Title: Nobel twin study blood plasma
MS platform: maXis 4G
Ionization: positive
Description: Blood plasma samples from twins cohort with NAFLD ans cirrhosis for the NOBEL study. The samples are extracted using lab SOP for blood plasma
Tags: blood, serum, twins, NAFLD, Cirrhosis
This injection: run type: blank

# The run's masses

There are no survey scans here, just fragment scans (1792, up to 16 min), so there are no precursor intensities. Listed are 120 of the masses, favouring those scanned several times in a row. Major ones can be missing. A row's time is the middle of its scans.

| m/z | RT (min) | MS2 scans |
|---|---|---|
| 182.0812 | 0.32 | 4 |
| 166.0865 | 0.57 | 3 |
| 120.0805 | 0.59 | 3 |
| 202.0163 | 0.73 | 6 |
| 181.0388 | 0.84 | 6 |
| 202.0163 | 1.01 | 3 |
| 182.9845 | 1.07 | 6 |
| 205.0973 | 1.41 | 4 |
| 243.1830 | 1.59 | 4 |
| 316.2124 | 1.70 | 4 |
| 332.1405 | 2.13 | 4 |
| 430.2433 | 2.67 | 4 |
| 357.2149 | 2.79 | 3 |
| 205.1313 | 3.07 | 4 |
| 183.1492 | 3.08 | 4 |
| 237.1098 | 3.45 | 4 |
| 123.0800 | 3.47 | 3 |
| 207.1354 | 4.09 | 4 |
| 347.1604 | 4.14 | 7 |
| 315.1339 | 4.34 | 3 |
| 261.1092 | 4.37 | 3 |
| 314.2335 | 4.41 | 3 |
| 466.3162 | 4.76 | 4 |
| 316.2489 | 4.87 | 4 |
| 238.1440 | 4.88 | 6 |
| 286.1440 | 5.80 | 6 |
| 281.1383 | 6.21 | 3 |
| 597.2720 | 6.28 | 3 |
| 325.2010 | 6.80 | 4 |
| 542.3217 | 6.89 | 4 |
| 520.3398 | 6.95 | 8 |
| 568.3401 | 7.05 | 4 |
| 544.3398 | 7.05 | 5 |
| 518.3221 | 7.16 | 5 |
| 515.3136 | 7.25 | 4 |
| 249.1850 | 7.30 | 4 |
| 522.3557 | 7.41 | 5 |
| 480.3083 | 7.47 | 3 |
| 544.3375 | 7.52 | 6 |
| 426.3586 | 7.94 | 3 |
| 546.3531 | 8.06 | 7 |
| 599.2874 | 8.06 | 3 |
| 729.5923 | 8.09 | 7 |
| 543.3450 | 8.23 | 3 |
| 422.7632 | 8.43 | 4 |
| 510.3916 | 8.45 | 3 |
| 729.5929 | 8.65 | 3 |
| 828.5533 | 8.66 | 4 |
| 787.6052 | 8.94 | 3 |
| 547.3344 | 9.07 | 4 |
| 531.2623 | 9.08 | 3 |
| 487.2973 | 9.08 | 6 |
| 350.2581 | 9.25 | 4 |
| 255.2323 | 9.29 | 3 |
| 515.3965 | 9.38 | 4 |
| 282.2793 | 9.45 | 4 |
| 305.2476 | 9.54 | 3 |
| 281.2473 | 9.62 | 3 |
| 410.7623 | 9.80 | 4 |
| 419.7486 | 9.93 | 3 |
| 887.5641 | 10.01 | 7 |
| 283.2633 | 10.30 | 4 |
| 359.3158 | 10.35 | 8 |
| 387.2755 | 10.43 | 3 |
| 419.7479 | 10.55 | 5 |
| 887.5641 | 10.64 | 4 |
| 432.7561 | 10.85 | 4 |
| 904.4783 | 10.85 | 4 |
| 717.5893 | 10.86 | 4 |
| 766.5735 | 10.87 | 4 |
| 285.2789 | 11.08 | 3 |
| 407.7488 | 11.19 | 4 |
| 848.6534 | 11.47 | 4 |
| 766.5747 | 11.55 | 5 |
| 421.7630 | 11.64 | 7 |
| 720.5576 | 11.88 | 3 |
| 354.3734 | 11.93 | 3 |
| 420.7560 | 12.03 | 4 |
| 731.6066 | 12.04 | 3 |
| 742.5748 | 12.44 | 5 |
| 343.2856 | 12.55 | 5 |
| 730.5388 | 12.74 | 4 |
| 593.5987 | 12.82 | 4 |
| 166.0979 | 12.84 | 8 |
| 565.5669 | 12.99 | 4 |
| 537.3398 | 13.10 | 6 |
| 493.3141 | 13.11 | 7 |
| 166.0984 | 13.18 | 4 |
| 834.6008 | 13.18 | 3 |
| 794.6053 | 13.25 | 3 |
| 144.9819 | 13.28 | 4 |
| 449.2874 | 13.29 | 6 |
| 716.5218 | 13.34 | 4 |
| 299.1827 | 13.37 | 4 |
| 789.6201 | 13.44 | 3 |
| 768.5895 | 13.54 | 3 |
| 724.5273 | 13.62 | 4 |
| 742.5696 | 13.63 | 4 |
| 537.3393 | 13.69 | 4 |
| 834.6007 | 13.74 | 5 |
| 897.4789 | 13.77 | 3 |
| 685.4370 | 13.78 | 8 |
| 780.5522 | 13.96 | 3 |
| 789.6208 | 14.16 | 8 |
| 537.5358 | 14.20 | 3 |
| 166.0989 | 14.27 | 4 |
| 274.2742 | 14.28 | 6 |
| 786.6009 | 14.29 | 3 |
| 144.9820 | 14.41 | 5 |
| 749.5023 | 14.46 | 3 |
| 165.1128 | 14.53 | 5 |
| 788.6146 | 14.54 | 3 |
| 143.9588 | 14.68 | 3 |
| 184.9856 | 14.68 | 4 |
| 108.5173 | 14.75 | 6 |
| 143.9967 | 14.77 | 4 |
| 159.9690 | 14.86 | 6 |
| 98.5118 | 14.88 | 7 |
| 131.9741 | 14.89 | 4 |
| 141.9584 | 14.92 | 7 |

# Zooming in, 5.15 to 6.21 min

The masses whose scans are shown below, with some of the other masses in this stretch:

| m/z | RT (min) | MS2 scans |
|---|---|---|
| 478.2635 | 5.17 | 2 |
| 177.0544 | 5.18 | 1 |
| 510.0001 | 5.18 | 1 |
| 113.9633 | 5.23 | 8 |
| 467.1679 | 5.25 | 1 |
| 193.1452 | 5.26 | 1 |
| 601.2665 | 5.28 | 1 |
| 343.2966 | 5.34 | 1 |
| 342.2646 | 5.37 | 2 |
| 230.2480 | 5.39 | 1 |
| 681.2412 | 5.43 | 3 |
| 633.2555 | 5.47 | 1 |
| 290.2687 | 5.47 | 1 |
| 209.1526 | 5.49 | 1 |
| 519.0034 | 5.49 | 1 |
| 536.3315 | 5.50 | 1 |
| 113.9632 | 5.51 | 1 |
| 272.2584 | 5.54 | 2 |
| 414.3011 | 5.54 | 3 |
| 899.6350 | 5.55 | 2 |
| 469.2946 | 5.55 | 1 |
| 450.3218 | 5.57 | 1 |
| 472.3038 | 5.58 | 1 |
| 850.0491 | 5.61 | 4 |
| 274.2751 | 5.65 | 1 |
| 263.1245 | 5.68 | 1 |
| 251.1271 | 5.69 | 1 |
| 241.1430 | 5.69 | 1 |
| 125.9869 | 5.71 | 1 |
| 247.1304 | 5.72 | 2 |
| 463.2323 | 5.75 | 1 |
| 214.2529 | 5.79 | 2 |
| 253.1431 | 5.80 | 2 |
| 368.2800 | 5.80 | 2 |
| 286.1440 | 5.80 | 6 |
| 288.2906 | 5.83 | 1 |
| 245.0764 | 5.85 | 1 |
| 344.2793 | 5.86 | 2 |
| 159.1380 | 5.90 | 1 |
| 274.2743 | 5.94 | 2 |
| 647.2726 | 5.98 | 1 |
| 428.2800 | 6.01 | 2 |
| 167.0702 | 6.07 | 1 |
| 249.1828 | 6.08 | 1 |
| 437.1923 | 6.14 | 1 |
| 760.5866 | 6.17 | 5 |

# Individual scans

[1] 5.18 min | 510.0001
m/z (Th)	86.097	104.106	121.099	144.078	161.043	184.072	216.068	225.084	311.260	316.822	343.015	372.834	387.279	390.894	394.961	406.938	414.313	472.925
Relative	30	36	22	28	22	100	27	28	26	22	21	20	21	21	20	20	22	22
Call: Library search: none. Formula: undetermined. By mass alone: 104.106 C5H14NO+. Commonly read as 104.106 (choline), though other structures fit.

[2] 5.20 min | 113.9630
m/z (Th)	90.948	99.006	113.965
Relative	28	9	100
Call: Likely inorganic or metal-containing ion. A better scan would help confirm this.

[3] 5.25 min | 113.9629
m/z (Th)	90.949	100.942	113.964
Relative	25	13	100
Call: Likely inorganic or metal-containing ion. A better scan would help confirm this.

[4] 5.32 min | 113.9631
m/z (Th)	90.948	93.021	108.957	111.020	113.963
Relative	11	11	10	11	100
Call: Likely inorganic or metal-containing ion. A better scan would help confirm this.

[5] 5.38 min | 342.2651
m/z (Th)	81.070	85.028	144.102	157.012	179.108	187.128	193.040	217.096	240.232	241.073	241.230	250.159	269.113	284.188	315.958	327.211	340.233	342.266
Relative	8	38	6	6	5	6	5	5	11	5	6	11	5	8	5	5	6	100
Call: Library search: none. Formula candidates: C19H36NO4+ 0.09. By mass alone: 144.102 C7H14NO2+, 85.028 C4H5O2+, 81.070 C6H9+.

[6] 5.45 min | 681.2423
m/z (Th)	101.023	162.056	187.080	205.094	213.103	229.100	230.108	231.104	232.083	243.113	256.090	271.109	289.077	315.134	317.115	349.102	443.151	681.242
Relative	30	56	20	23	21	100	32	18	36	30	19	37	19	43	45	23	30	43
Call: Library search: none. Formula: undetermined. By mass alone: 101.023 C4H5O3+.

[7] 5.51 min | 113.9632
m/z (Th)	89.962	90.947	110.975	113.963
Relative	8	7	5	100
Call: Likely inorganic or metal-containing ion. A better scan would help confirm this.

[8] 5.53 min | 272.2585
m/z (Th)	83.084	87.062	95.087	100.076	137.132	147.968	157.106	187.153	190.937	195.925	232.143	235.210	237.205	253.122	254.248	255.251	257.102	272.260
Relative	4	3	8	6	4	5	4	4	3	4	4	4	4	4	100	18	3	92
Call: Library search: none. Formula candidates: C16H34NO2+ 0.76. If right, neutral C16H33NO2, [M+H]+. Assuming C16H34NO2+: fragments: 254.248 C16H32NO+, 100.076 C5H10NO+. Mass differences fit H2O to 254.248.

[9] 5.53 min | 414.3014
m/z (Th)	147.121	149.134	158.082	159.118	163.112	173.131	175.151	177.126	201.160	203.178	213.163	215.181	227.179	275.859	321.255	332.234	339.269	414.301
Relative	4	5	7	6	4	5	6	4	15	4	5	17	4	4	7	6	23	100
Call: Ion formula C26H40NO3+; adduct and structure open.

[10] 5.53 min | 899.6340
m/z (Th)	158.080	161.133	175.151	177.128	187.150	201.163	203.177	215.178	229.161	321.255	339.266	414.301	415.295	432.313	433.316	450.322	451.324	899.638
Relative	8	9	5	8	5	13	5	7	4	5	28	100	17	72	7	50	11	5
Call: Ion formula C52H87N2O10+; adduct and structure open.
Peaks:
- 158.080 C7H12NO3+
- 161.133 C12H17+
- 177.128 C12H17O+
- 201.163 C15H21+
- 321.255 C24H33+
- 339.266 C24H35O+
- 414.301 C26H40NO3+
- 415.295 C25H39N2O3+
- 432.313 C29H40N2O+•
- 450.322 C26H44NO5+
- 899.638 precursor

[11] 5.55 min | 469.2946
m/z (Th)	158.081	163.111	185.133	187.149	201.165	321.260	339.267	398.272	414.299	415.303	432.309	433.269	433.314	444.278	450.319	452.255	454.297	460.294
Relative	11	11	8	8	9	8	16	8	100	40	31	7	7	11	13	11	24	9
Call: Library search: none. Formula: undetermined. By mass alone: 158.081 C7H12NO3+.

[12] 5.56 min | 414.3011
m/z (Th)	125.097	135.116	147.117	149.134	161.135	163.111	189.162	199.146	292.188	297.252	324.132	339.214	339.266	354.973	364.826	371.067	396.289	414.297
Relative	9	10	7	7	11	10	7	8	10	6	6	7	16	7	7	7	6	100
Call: Tentative composition C26H40NO3+.

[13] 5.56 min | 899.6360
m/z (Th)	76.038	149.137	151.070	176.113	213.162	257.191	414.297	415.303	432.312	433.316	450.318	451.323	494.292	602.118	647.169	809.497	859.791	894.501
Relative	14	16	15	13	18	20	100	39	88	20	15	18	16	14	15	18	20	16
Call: Ion formula C52H87N2O10+; adduct and structure open.
Peaks:
- 76.038 C2H6NO2+
- 151.070 C4H11N2O4+
- 414.297 C26H40NO3+
- 432.312 C29H40N2O+•
- 451.323 C33H41N+•
- 494.292 C23H44NO10+

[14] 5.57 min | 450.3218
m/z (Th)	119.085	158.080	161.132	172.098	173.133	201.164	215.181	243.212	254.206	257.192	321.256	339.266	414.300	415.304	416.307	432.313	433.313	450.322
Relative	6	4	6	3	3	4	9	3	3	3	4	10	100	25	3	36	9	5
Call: [M+H]+ of C26H43NO5; best candidate, uncertain: glycodeoxycholic acid, CC(CCC(=O)NCC(=O)O)C1CCC2C3CCC4CC(O)CCC4(C)C3CC(O)C12C. A better scan would help confirm this.
Peaks:
- 119.085 C9H11+
- 161.132 C12H17+
- 339.266 C24H35O+
- 414.300 C26H40NO3+ loss of 2 H2O
- 450.322 precursor
Ranked candidates for C26H43NO5 [M+H]+:
- glycodeoxycholic acid, CC(CCC(=O)NCC(=O)O)C1CCC2C3CCC4CC(O)CCC4(C)C3CC(O)C12C (0.52)
- not listed (0.48)

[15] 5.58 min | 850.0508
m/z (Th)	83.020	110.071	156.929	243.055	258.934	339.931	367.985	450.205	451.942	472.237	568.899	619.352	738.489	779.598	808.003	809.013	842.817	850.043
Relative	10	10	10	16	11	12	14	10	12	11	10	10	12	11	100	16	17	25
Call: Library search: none. Formula: undetermined. Mass differences fit C3H6 to 808.003. By mass alone: 110.071 C5H8N3+.

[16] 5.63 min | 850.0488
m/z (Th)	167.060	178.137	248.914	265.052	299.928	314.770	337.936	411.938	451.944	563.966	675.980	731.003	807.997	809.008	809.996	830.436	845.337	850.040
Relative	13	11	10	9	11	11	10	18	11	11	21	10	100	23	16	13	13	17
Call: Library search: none. Formula: undetermined. Mass differences fit C3H6 to 807.997.

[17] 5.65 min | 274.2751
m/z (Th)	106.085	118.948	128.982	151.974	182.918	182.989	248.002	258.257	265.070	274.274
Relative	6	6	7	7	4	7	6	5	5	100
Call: Tentative composition C16H36NO2+. A better scan would help confirm this.

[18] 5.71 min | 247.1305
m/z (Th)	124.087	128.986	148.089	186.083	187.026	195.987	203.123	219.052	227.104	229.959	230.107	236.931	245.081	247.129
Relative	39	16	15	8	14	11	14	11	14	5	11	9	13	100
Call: Tentative composition C13H20NaO3+. This ion alone may not settle the call.

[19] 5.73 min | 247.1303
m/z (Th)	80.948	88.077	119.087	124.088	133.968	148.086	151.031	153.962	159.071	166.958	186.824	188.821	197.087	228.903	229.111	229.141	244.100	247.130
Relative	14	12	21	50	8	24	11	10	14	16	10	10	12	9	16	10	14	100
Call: Tentative composition C13H20NaO3+. This ion alone may not settle the call.

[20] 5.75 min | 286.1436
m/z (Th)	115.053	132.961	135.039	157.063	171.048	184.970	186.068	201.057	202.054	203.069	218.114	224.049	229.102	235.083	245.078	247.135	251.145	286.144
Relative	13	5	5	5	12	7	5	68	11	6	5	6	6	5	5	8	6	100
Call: Ion formula C17H20NO3+; adduct and structure open.

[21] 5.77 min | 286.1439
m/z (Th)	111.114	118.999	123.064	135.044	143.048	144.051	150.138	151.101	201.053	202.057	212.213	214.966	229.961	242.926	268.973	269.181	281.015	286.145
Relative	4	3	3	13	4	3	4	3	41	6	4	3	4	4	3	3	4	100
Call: Ion formula C17H20NO3+; adduct and structure open.

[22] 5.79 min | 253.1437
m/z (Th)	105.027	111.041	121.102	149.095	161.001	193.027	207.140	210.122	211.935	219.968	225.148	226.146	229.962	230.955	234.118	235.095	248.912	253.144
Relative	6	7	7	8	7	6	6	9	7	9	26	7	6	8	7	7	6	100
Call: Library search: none. Formula: undetermined. Mass differences fit CO to 225.148, C5H8O4 to 121.102. By mass alone: 121.102 C9H13+.

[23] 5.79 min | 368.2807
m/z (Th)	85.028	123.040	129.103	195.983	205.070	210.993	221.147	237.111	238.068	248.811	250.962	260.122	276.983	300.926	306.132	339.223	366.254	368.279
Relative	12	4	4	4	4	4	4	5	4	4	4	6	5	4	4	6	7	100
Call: Ion formula C21H38NO4+; adduct and structure open. A better scan would help confirm this.

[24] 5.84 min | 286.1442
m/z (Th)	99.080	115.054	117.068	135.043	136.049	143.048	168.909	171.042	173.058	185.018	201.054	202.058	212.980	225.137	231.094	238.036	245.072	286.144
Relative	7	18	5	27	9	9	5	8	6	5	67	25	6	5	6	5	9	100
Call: Ion formula C17H20NO3+; adduct and structure open. A better scan would help confirm this.
Peaks:
- 99.080 C6H11O+ loss of C11H9NO2
- 115.054 C9H7+ loss of C8H13NO3
- 135.043 C8H7O2+ loss of C9H13NO
- 143.048 C10H7O+ loss of C7H13NO2
- 201.054 C12H9O3+ loss of C5H11N
- 286.144 precursor

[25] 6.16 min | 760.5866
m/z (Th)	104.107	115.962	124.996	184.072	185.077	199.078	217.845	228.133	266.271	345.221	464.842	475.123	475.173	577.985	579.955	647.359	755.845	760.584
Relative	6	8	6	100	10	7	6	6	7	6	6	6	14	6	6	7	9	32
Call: [M+H]+ of PC 34:1, C42H82NO8P (rule-based lipid annotation).
Peaks:
- 104.107 C5H14NO+
- 184.072 C5H15NO4P+
- 345.221 C25H29O+
- 760.584 precursor

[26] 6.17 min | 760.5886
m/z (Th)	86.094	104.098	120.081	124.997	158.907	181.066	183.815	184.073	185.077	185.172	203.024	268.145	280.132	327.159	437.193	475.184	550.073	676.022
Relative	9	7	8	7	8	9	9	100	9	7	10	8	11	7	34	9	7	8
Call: [M+H]+ of PC 34:1, C42H82NO8P (rule-based lipid annotation).
Peaks:
- 120.081 C8H10N+
- 184.073 C5H15NO4P+
- 280.132 C18H18NO2+
- 327.159 C20H23O4+

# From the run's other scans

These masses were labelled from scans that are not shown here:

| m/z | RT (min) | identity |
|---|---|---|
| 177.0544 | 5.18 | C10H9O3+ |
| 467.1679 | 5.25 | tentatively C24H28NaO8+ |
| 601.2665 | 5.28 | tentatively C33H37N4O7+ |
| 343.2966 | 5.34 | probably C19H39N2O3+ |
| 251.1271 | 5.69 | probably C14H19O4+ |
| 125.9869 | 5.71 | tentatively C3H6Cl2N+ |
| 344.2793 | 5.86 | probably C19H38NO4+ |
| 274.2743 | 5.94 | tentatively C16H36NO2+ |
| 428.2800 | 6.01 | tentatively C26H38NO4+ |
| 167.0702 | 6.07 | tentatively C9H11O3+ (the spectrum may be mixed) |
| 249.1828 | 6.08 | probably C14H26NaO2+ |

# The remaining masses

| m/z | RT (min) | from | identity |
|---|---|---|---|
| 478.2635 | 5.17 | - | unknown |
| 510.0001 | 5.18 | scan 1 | unknown |
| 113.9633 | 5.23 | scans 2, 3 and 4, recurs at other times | probably an inorganic or metal-containing ion (perhaps background, or a peak's tail) |
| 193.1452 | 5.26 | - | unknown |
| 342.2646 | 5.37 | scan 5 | unknown |
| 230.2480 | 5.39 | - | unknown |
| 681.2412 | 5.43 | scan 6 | unknown |
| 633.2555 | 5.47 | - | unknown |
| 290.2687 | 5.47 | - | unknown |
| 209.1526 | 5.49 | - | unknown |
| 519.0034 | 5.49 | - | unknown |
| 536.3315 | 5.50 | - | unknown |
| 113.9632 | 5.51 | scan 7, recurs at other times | probably an inorganic or metal-containing ion (perhaps background, or a peak's tail) |
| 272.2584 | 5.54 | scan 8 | unknown |
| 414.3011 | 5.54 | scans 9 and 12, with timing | probably [M+H-2H2O]+ of the molecule that gives 450.3218 (tentatively glycodeoxycholic acid) |
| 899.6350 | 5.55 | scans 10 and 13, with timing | probably [2M+H]+ of the molecule that gives 450.3218 (tentatively glycodeoxycholic acid) |
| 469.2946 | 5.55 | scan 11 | unknown |
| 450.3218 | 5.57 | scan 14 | tentatively glycodeoxycholic acid, C26H43NO5 [M+H]+ |
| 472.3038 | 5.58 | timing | probably [M+Na]+ of the molecule that gives 450.3218 (tentatively glycodeoxycholic acid) |
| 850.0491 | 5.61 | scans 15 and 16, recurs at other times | unknown (perhaps background, or a peak's tail) |
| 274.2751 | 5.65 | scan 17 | tentatively C16H36NO2+ |
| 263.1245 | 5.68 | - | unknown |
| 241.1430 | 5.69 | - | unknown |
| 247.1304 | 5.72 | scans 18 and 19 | tentatively C13H20NaO3+ |
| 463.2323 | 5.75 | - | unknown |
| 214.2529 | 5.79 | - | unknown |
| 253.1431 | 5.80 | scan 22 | unknown |
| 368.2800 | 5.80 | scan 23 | probably C21H38NO4+ |
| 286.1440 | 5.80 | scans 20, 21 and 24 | probably C17H20NO3+ |
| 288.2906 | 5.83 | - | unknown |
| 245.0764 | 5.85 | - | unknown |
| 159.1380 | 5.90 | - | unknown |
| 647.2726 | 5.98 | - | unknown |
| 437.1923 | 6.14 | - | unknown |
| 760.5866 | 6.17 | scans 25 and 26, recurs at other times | PC 34:1, C42H82NO8P [M+H]+ (perhaps background, or a peak's tail) |

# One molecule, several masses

- At 5.57 min, 4 masses probably come from one molecule, tentatively glycodeoxycholic acid (C26H43NO5): 450.3218 [M+H]+, 472.3038 [M+Na]+, 414.3011 [M+H-2H2O]+ and 899.6350 [2M+H]+.